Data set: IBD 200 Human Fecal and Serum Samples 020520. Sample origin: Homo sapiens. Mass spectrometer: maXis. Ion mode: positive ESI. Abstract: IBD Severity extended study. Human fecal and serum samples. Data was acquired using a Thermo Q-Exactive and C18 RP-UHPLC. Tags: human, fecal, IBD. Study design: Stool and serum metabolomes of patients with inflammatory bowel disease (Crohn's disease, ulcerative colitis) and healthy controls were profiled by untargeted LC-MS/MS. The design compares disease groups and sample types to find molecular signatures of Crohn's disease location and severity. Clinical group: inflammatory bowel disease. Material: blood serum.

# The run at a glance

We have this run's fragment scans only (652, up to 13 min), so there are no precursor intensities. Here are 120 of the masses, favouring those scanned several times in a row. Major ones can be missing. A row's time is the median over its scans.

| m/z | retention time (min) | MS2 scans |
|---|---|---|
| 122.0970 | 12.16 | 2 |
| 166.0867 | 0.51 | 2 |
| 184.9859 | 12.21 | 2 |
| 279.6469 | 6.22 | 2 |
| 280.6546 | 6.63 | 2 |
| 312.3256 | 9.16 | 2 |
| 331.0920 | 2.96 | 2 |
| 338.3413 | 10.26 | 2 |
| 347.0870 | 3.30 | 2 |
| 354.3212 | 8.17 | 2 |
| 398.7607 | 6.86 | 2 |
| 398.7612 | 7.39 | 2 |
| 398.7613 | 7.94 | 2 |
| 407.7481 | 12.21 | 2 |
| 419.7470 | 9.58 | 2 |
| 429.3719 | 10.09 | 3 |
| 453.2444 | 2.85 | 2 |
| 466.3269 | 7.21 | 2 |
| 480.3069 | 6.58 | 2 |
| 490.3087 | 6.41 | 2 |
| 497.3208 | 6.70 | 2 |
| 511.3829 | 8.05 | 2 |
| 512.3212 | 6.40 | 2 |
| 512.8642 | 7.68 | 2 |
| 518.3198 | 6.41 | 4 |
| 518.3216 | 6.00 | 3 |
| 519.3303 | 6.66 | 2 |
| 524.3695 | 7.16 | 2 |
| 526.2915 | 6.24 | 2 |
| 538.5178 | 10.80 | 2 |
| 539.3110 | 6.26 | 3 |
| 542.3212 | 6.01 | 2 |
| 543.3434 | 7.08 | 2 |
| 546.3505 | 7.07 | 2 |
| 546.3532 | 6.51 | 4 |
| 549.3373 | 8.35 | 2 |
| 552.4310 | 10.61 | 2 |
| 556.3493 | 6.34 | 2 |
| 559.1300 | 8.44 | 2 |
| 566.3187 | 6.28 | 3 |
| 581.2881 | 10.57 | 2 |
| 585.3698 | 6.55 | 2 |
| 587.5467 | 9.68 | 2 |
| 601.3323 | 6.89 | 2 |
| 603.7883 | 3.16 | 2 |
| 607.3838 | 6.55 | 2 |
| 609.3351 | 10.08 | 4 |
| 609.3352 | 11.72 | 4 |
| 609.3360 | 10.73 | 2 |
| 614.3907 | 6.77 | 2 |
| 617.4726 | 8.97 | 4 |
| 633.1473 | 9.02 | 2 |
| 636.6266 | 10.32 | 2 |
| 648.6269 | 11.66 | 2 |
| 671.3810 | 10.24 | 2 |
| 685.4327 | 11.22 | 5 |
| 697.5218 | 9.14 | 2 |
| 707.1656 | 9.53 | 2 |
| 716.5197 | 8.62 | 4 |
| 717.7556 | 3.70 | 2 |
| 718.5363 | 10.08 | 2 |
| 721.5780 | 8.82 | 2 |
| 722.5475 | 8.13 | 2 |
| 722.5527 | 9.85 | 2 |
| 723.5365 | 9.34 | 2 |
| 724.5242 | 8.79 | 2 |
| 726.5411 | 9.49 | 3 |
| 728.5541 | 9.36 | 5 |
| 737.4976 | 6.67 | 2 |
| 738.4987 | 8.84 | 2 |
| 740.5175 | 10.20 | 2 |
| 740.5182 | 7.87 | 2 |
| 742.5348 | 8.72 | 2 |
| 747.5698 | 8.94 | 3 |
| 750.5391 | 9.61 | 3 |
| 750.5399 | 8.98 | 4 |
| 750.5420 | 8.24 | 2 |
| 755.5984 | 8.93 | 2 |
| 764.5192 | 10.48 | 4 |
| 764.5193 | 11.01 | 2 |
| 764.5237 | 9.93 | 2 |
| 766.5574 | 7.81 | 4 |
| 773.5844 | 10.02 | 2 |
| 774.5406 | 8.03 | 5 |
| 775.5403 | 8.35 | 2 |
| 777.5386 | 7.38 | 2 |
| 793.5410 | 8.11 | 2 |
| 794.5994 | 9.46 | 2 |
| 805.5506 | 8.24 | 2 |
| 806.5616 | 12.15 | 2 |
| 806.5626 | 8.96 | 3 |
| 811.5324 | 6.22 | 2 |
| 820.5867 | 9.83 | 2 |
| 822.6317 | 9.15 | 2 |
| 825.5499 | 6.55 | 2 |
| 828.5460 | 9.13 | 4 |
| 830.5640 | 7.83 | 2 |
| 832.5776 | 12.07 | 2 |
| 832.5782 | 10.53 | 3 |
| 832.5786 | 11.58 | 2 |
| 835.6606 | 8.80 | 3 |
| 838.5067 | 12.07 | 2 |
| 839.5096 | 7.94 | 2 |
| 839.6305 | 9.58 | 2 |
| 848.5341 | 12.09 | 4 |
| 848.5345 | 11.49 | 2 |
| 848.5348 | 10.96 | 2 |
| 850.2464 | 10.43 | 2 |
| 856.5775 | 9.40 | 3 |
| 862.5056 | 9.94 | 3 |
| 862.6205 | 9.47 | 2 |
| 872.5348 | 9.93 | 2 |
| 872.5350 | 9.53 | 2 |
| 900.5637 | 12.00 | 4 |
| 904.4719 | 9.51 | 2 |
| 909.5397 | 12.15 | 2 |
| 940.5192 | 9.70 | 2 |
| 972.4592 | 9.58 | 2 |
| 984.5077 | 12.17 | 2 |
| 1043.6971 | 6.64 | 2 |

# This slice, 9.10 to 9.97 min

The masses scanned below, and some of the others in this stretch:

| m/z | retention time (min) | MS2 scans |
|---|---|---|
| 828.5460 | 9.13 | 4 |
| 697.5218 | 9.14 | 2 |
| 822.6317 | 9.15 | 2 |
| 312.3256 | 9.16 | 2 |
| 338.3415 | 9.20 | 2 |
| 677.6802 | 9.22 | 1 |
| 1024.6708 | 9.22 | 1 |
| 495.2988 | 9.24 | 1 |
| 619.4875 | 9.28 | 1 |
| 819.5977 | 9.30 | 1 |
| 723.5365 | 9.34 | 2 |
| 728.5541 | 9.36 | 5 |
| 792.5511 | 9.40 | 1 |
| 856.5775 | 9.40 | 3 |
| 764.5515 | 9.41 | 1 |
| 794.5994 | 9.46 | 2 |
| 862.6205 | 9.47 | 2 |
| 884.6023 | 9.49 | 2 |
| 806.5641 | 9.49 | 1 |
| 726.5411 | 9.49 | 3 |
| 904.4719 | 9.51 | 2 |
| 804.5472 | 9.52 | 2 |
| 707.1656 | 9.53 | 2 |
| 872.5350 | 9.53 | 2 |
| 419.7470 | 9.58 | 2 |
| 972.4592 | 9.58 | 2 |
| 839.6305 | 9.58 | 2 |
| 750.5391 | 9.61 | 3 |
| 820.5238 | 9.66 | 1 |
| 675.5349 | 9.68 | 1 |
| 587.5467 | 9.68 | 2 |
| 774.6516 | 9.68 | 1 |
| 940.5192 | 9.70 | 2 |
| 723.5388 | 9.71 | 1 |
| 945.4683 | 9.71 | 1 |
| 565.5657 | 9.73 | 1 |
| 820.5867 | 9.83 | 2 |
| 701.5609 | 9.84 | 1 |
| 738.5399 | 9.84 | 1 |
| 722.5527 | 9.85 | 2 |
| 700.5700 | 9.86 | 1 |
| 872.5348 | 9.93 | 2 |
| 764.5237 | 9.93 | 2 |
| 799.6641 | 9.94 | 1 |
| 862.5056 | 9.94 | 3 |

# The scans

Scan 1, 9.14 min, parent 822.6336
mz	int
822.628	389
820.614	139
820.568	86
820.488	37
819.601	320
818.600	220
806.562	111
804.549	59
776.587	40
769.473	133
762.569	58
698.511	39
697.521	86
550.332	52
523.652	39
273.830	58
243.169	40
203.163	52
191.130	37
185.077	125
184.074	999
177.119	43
Level 3: PC O-40:5 | C48H88NO7P | [M+H]+.
Fragment ions: 697.521 C40H74O7P+

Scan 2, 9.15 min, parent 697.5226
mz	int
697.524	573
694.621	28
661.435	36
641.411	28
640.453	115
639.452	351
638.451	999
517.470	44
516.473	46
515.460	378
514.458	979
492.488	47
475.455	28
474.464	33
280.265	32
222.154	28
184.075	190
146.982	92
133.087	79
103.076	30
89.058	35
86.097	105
Low-mass fragments fit 86.097 C5H12N+. Formula: undetermined. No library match. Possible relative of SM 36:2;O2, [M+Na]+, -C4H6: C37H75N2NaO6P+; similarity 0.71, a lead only.

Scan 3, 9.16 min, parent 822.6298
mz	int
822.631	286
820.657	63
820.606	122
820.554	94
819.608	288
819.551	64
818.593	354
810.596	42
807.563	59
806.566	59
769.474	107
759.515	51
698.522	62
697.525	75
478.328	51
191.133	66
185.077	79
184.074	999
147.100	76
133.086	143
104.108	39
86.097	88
ether phosphatidylcholine; PC O-40:5; C48H88NO7P; [M+H]+.
Fragment ions: 86.097 C5H12N+; 697.525 C40H74O7P+; 698.522 C39H73NO7P+

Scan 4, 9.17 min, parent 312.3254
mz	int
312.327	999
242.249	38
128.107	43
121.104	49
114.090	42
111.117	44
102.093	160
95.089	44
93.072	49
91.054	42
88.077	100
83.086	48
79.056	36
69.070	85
Likely formula C20H41NO ([M+H]+, ion C20H42NO+). Estimated probability 0.81.
Candidates for C20H41NO [M+H]+, with the chance of each: Icosanamide, CCCCCCCCCCCCCCCCCCCC(N)=O (0.29); not listed (0.71)
Fragment ions: 69.070 C5H9+; 79.056 C6H7+; 83.086 C6H11+; 88.077 C4H10NO+; 93.072 C7H9+; 102.093 C5H12NO+; 111.117 C8H15+; 242.249 C15H32NO+ (loss of C5H10); 312.327 C20H42NO+ (precursor)

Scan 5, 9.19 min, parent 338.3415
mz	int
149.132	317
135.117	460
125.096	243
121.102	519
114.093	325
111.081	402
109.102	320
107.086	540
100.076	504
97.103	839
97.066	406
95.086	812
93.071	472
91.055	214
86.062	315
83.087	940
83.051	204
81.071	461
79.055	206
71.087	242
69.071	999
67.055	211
The ion is C22H44NO+. Estimated probability 1.00. Class: Fatty Acyls.
Fragment ions: 67.055 C5H7+; 69.071 C5H9+; 71.087 C5H11+; 79.055 C6H7+; 81.071 C6H9+; 83.051 C5H7O+; 83.087 C6H11+; 86.062 C4H8NO+; 91.055 C7H7+; 93.071 C7H9+; 95.086 C7H11+; 97.066 C6H9O+; 97.103 C7H13+; 100.076 C5H10NO+; 107.086 C8H11+; 109.102 C8H13+; 111.081 C7H11O+; 114.093 C6H12NO+; 121.102 C9H13+; 125.096 C8H13O+; 135.117 C10H15+

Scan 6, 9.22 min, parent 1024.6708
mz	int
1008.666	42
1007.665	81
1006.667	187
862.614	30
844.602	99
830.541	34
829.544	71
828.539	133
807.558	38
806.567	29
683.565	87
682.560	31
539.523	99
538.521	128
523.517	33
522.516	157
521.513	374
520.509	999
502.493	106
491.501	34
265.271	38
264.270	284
The ion is C52H98NO18+. This scan alone may not settle the call. Some main peaks are unassigned, so the spectrum may be mixed.

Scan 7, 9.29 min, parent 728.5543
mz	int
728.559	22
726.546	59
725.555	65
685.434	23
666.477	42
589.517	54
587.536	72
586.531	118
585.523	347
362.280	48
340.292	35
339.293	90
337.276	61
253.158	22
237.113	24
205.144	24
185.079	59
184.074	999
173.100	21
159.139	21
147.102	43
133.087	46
The ion is C41H79NO7P+. Estimated probability 0.99. Class: Glycerophospholipids.
Fragment ions: 147.102 C7H15O3+; 337.276 C21H37O3+; 339.293 C21H39O3+; 728.559 C41H79NO7P+ (precursor)

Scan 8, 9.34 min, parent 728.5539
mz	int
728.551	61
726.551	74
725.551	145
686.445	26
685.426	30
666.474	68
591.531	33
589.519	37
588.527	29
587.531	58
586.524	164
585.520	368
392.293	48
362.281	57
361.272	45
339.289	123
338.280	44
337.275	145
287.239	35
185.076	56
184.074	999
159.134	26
The ion is C41H79NO7P+. Estimated probability 0.99. Class: Glycerophospholipids.
Fragment ions: 337.275 C21H37O3+; 392.293 C20H43NO4P+

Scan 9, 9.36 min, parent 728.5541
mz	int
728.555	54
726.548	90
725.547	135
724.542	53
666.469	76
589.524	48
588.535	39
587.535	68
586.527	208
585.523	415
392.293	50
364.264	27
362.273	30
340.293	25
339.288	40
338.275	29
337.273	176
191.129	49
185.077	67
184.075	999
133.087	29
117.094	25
The ion is C41H79NO7P+. Estimated probability 0.99. Class: Glycerophospholipids.
Fragment ions: 191.129 C9H19O4+; 392.293 C20H43NO4P+; 586.527 C38H68NO3+; 589.524 C38H69O4+

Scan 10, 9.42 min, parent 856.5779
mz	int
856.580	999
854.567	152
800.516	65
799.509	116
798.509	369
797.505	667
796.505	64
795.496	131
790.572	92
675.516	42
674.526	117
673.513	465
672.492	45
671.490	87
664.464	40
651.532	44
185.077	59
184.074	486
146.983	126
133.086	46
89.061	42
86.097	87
Low-mass fragments fit 89.061 C4H9O2+, 86.097 C5H12N+. Formula: undetermined. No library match.

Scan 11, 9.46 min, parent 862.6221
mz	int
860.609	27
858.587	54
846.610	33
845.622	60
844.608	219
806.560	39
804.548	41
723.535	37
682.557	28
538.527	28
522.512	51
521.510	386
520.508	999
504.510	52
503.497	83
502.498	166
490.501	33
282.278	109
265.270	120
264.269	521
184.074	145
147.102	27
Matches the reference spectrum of Hex2Cer 18:1;O2/16:0: C46H87NO13, ion [M+H]+. Compound class: dihexosylceramide.
Fragment ions: 264.269 C18H34N+; 490.501 C33H64NO+

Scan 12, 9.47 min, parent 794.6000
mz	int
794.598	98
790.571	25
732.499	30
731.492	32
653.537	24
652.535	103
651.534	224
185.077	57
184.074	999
Level 3: PC O-38:5 | C46H84NO7P | [M+H]+.

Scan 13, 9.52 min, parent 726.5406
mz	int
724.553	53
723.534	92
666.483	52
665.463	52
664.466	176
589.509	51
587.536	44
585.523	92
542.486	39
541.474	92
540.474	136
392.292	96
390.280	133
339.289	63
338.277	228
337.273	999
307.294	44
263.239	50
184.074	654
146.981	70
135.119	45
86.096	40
The ion is C41H77NO7P+.

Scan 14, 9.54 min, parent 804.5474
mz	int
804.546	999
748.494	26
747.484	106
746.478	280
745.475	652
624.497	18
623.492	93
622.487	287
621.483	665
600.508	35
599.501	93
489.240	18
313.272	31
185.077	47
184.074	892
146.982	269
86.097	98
C44H80NNaO8P+ fits the precursor's mass; [M+Na]+ of C44H80NO8P. Structure not assigned.
Fragment ions: 86.097 C5H12N+; 146.982 C2H5NaO4P+

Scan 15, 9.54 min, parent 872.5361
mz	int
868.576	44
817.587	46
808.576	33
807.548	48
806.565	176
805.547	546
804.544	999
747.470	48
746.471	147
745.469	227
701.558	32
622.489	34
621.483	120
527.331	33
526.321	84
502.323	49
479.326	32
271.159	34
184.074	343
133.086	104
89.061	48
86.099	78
Ion formula probably C47H80NNaO10P+. This ion alone may not settle the call.

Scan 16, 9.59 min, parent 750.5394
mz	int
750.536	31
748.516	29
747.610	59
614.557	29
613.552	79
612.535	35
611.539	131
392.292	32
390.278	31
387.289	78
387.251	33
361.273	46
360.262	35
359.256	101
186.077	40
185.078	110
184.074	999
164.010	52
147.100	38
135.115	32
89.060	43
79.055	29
The ion is C43H77NO7P+. Estimated probability 1.00. Class: Glycerophospholipids.

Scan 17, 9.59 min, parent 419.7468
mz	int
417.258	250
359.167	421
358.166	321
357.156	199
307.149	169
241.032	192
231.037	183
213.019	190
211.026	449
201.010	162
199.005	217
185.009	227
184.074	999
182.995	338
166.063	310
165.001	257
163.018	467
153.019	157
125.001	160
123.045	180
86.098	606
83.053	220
Low-mass fragments fit 86.098 C5H12N+. Formula: undetermined. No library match.

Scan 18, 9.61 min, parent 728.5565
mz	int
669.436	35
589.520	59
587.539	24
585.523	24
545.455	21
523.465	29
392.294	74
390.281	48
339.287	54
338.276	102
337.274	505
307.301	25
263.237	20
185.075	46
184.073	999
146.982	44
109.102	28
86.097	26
The ion is C41H79NO7P+. Estimated probability 1.00.
Fragment ions: 337.274 C21H37O3+; 392.294 C20H43NO4P+

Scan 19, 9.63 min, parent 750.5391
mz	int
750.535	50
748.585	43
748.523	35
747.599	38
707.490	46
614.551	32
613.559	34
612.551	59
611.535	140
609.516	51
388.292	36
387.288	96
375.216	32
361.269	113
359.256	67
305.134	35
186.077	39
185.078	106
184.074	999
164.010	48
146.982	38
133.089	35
The ion is C41H78NNaO7P+. Estimated probability 0.94. Class: Glycerophospholipids. This ion alone may not settle the call.
Fragment ions: 164.010 C2H8NNaO4P+

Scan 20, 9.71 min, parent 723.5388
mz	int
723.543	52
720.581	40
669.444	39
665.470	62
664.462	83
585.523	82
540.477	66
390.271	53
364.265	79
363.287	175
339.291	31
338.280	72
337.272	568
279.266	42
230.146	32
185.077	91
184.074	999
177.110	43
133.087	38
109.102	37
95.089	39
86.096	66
Ion formula probably C39H77N2NaO6P+. This scan alone may not settle the call. Estimated probability 0.74.
Fragment ions: 86.096 C5H12N+; 279.266 C17H36NaO+; 665.470 C35H67N2NaO6P+ (loss of C4H10); 723.543 C39H77N2NaO6P+ (precursor)

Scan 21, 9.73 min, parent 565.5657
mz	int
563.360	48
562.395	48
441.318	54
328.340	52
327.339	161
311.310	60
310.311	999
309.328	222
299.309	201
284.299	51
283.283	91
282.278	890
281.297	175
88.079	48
[M+H]+ of C36H72N2O2; probably N-[2-(hexadecanoylamino)ethyl]octadecanamide, CCCCCCCCCCCCCCCCCC(=O)NCCNC(=O)CCCCCCCCCCCCCCC or a near isomer. Estimated probability 0.73. Class: Fatty Acyls.
Fragment ions: 281.297 C18H37N2+; 284.299 C18H38NO+; 299.309 C18H39N2O+; 309.328 C20H41N2+; 310.311 C20H40NO+; 311.310 C19H39N2O+; 327.339 C20H43N2O+

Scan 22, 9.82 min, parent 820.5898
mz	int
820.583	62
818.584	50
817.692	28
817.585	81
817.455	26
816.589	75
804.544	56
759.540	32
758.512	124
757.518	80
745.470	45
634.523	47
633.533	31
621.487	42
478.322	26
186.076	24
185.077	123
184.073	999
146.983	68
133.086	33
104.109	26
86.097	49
Ion formula probably C47H83NO8P+.
Fragment ions: 86.097 C5H12N+; 621.487 C34H70O7P+; 757.518 C45H74O7P+; 758.512 C44H73NO7P+; 820.583 C47H83NO8P+ (precursor)

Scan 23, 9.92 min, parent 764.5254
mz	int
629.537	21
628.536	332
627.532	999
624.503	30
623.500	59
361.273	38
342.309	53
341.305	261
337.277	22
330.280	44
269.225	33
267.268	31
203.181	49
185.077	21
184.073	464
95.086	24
The ion is C43H75NO8P+. Estimated probability 0.98. Class: Glycerophospholipids.
Fragment ions: 203.181 C15H23+; 330.280 C22H36NO+; 341.305 C21H41O3+

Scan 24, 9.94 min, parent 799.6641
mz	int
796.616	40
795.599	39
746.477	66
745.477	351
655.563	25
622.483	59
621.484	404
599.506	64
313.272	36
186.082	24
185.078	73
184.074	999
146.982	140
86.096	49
Probably SM 41:2;O2, C46H91N2O6P, as [M+H]+. Estimated probability 0.85.
Fragment ions: 86.096 C5H12N+

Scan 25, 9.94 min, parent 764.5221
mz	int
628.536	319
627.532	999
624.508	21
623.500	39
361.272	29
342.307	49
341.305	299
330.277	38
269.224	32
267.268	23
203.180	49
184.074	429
Ion formula probably C43H75NO8P+. Estimated probability 0.81. Class: Glycerophospholipids.
Fragment ions: 203.180 C15H23+; 341.305 C21H41O3+

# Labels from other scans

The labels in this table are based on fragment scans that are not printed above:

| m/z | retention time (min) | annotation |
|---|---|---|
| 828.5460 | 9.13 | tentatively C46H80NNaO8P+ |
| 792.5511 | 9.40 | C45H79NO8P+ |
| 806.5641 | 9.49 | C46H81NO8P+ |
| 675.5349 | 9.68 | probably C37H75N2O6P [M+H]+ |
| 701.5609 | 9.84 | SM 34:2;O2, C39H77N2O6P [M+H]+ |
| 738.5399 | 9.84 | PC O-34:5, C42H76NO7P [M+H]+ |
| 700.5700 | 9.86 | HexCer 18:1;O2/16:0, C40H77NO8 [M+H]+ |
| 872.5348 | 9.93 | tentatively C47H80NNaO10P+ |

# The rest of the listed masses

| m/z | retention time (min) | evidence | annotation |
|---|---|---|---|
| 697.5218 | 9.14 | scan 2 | unassigned |
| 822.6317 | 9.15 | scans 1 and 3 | PC O-40:5, C48H88NO7P [M+H]+ |
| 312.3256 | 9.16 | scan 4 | probably C20H41NO [M+H]+ |
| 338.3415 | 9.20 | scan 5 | C22H44NO+ |
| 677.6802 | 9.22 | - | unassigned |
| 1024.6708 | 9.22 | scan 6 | probably C52H98NO18+ (the spectrum may be mixed) |
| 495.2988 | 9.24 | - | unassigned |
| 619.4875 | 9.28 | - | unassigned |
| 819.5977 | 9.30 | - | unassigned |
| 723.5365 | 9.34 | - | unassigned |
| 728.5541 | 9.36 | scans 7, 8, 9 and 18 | C41H79NO7P+ |
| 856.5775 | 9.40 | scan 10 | unassigned |
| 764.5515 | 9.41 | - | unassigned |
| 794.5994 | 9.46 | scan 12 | PC O-38:5, C46H84NO7P [M+H]+ |
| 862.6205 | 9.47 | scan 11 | putatively Hex2Cer 18:1;O2/16:0, C46H87NO13 [M+H]+ |
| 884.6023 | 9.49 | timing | probably [M+Na]+ of the molecule that gives 862.6205 (putatively Hex2Cer 18:1;O2/16:0) |
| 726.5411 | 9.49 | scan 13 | probably C41H77NO7P+ |
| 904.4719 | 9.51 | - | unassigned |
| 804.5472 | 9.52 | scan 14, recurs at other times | probably C44H80NO8P [M+Na]+ (perhaps background, or a peak's tail) |
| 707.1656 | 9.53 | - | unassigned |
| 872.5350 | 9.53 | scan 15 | tentatively C47H80NNaO10P+ |
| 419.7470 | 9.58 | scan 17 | unassigned |
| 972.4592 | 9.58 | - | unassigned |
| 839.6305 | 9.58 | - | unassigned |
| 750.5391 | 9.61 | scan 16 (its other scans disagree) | C43H77NO7P+ |
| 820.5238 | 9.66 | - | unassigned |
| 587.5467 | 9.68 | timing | probably [M+Na]+ of the molecule that gives 565.5657 (likely N-[2-(hexadecanoylamino)ethyl]octadecanamide or an isomer), usually a lab contaminant |
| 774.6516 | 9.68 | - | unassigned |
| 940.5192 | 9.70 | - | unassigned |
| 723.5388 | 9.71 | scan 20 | tentatively C39H77N2NaO6P+ |
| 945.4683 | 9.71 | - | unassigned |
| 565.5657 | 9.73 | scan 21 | likely N-[2-(hexadecanoylamino)ethyl]octadecanamide or an isomer, C36H72N2O2 [M+H]+, usually a lab contaminant |
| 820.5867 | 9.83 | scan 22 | tentatively C47H83NO8P+ |
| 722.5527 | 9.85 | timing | probably [M+Na]+ of the molecule that gives 700.5700 (HexCer 18:1;O2/16:0) |
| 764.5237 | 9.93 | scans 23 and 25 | C43H75NO8P+ |
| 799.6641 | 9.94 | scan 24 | likely SM 41:2;O2, C46H91N2O6P [M+H]+ |
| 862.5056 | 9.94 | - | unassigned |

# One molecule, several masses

- At 9.47 min, 2 masses probably come from one molecule, putatively Hex2Cer 18:1;O2/16:0 (C46H87NO13): 862.6205 [M+H]+ and 884.6023 [M+Na]+.
- At 9.73 min, 2 masses probably come from one molecule, likely N-[2-(hexadecanoylamino)ethyl]octadecanamide or an isomer (C36H72N2O2), usually a lab contaminant: 565.5657 [M+H]+ and 587.5467 [M+Na]+.
- At 9.86 min, 2 masses probably come from one molecule, HexCer 18:1;O2/16:0 (C40H77NO8): 700.5700 [M+H]+ and 722.5527 [M+Na]+.